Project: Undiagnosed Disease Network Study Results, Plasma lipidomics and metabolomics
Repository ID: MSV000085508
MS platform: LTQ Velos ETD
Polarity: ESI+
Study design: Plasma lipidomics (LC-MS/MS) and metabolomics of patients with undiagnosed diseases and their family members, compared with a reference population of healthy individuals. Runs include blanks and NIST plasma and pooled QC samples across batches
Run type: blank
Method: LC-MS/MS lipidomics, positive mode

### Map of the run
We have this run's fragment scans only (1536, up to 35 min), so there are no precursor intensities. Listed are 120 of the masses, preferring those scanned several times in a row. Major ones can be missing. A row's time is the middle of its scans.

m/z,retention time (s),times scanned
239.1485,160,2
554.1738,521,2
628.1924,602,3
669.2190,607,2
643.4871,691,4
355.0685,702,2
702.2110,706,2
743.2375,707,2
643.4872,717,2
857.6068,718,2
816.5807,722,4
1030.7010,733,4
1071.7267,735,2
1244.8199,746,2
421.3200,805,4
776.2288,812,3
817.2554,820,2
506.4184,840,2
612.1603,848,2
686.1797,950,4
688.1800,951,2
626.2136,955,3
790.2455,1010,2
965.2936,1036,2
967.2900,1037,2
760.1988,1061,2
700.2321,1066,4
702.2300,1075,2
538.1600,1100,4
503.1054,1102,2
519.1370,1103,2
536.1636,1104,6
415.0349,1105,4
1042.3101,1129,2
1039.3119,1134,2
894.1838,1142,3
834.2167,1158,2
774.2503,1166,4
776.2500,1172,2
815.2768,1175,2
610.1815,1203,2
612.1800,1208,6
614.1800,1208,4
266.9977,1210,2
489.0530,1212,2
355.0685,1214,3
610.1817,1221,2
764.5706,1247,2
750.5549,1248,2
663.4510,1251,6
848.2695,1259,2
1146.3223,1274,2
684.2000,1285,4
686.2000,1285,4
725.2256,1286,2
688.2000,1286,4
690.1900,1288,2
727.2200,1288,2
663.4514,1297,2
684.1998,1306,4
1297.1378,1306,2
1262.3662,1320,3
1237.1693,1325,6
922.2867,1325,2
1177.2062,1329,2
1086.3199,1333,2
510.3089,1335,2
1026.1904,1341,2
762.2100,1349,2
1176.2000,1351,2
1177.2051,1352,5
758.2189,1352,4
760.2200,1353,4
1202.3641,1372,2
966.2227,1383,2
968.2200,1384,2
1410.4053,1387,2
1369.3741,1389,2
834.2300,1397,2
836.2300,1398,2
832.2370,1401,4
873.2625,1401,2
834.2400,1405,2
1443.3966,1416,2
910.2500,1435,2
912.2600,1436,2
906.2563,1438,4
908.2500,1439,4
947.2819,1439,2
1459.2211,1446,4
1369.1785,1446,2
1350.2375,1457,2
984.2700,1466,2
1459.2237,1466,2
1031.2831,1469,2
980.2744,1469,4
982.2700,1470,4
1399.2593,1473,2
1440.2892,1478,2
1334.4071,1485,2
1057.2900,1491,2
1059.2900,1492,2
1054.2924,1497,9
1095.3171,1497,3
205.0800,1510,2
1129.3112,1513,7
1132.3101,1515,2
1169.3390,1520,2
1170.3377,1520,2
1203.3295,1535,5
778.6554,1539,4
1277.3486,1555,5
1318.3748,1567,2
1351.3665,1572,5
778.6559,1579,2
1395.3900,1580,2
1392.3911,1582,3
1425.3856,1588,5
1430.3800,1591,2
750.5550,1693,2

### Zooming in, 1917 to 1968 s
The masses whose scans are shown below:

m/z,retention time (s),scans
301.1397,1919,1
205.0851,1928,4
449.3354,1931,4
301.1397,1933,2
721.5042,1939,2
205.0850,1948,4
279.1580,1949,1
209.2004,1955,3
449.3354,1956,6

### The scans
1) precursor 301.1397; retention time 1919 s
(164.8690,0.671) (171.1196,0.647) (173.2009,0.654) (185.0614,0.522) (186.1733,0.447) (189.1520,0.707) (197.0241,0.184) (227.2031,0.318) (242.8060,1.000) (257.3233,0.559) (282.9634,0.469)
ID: Best ion formula, uncertain: C16H22NaO4+. A better scan would help confirm this.

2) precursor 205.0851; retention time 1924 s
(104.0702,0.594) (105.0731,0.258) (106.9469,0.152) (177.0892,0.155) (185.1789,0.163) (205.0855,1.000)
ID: Best ion formula, uncertain: C12H13O3+. A better scan would help confirm this.

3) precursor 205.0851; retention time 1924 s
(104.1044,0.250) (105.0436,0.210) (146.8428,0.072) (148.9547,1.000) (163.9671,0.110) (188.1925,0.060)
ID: Best ion formula, uncertain: C12H13O3+. A better scan would help confirm this. Much of the strong signal is not assigned to this ion.

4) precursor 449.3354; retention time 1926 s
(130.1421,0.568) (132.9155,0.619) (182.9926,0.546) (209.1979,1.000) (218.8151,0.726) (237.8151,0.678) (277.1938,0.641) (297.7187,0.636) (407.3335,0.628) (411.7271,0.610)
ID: Best ion formula, uncertain: C26H45N2O4+. A better scan would help confirm this.

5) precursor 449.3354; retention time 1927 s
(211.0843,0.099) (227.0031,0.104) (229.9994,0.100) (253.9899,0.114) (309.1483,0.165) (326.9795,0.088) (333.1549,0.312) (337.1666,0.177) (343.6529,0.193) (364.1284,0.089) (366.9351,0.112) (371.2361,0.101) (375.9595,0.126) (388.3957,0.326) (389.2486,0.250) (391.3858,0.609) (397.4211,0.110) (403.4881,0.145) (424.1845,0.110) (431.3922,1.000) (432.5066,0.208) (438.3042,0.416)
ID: Best ion formula, uncertain: C26H45N2O4+. A better scan would help confirm this. Much of the strong signal is not assigned to this ion.

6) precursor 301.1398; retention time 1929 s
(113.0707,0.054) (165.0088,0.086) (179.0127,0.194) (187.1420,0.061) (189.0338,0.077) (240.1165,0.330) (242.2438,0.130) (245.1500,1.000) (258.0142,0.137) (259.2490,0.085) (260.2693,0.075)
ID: Best ion formula, uncertain: C16H22NaO4+. A better scan would help confirm this. Estimated probability 0.69.
Annotated peaks:
  245.1500: C14H22NaO2+ loss of C2O2
Chance of each structure for C16H22O4 [M+Na]+:
  Dibutyl phthalate, CCCCOC(=O)c1ccccc1C(=O)OCCCC, p=15%
  something else, p=85%

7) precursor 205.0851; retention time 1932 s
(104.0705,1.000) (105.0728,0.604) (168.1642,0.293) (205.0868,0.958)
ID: Best ion formula, uncertain: C12H13O3+. A better scan would help confirm this.

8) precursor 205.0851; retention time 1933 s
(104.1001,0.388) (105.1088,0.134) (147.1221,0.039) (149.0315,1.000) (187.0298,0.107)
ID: Best ion formula, uncertain: C12H13O3+. A better scan would help confirm this. Much of the strong signal is not assigned to this ion.

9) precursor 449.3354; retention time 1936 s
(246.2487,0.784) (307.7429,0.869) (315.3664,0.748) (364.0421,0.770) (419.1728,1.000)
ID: Best ion formula, uncertain: C26H45N2O4+. A better scan would help confirm this.

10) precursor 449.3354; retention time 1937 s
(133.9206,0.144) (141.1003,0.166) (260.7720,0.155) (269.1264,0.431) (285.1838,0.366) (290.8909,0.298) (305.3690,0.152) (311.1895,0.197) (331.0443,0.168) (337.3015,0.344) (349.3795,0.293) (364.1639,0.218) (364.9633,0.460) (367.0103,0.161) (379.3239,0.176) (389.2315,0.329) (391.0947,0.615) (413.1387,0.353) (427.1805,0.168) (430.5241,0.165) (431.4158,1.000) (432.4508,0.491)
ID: Best ion formula, uncertain: C26H45N2O4+. A better scan would help confirm this. Much of the strong signal is not assigned to this ion.

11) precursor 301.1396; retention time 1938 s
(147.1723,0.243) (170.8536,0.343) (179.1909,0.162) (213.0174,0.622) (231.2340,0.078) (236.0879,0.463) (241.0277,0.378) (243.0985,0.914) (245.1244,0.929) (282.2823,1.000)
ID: Best ion formula, uncertain: C16H22NaO4+. A better scan would help confirm this.

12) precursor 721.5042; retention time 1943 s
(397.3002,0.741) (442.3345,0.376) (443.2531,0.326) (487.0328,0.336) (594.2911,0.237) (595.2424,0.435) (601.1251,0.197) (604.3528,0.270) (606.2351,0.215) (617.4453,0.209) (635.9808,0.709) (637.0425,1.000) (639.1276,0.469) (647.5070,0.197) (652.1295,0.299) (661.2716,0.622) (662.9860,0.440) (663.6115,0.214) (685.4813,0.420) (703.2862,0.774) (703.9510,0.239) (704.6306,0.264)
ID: Mass differences fit 2 H2O to 685.4813, C2H2O3 to 647.5070. No formula scored well. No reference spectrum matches.

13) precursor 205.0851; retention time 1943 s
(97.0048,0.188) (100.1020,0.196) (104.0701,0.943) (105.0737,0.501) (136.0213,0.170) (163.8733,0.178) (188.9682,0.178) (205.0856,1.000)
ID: Best ion formula, uncertain: C12H13O3+. A better scan would help confirm this.

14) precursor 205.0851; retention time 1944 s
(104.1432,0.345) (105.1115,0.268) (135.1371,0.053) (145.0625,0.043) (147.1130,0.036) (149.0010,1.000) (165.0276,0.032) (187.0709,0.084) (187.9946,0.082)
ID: Best ion formula, uncertain: C12H13O3+. Much of the strong signal is not assigned to this ion.

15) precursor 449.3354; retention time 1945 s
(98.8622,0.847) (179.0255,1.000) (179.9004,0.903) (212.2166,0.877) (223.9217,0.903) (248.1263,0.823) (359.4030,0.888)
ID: Best ion formula, uncertain: C26H45N2O4+. A better scan would help confirm this.

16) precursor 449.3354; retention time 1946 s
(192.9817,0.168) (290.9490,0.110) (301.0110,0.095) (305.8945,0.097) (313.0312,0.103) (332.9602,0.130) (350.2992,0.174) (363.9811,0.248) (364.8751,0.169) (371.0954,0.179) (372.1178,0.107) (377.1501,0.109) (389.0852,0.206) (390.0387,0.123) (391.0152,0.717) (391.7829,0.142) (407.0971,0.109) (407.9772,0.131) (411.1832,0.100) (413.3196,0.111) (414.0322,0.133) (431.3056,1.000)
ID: Best ion formula, uncertain: C26H45N2O4+. A better scan would help confirm this.

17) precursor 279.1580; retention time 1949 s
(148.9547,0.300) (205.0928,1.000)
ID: Ion formula C16H23O4+; adduct and structure open. A better scan would help confirm this. Much of the strong signal is not assigned to this ion.

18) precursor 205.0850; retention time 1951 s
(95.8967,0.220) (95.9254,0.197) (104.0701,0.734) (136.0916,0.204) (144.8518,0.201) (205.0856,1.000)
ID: Best ion formula, uncertain: C12H13O3+. A better scan would help confirm this.

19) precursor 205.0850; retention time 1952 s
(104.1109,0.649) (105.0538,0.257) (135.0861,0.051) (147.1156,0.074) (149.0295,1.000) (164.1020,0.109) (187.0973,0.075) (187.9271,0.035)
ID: Best ion formula, uncertain: C12H13O3+. A better scan would help confirm this. Much of the strong signal is not assigned to this ion.

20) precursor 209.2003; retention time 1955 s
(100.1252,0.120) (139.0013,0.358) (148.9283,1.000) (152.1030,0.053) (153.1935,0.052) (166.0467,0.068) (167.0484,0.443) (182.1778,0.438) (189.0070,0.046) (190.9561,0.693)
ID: Reads as siloxane background ion. A better scan would help confirm this. Estimated probability 0.93.

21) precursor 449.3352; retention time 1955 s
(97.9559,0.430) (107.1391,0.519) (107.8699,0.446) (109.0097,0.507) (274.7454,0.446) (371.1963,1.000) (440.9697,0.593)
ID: Best ion formula, uncertain: C26H45N2O4+. A better scan would help confirm this.

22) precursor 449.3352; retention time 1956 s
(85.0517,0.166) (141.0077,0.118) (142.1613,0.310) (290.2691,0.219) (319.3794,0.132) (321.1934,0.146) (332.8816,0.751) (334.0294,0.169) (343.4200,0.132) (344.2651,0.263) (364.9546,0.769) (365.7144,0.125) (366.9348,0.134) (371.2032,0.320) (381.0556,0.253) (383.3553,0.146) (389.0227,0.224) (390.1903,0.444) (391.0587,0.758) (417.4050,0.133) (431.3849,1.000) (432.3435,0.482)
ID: Best ion formula, uncertain: C26H45N2O4+. A better scan would help confirm this. Much of the strong signal is not assigned to this ion.

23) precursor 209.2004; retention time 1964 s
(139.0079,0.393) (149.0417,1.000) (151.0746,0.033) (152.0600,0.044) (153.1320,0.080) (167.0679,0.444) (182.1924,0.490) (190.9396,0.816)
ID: Reads as siloxane background ion. Estimated probability 0.95.

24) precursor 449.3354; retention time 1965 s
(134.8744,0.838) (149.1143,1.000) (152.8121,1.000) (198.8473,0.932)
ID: Best ion formula, uncertain: C26H45N2O4+. A better scan would help confirm this.

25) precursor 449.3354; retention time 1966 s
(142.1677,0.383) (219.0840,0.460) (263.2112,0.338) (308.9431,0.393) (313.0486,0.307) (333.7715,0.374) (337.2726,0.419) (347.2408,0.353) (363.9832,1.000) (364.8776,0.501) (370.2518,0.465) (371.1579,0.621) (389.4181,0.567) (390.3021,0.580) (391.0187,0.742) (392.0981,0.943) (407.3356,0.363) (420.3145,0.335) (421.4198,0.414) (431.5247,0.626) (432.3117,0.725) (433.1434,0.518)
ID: Best ion formula, uncertain: C26H45N2O4+. A better scan would help confirm this. Much of the strong signal is not assigned to this ion.

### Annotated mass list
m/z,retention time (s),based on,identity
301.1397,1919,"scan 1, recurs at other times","tentatively C16H22NaO4+ (perhaps background, or a peak's tail)"
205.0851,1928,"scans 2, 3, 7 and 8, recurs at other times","tentatively C12H13O3+ (perhaps background, or a peak's tail)"
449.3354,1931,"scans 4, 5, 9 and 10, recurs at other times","tentatively C26H45N2O4+ (perhaps background, or a peak's tail)"
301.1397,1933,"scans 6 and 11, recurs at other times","tentatively C16H22NaO4+ (perhaps background, or a peak's tail)"
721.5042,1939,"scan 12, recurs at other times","unknown (perhaps background, or a peak's tail)"
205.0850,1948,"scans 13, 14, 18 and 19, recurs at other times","tentatively C12H13O3+ (perhaps background, or a peak's tail)"
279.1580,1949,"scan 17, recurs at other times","probably C16H23O4+ (the spectrum may be mixed) (perhaps background, or a peak's tail)"
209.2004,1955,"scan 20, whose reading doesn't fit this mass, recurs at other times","unknown (perhaps background, or a peak's tail)"
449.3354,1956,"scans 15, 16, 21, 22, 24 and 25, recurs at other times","tentatively C26H45N2O4+ (perhaps background, or a peak's tail)"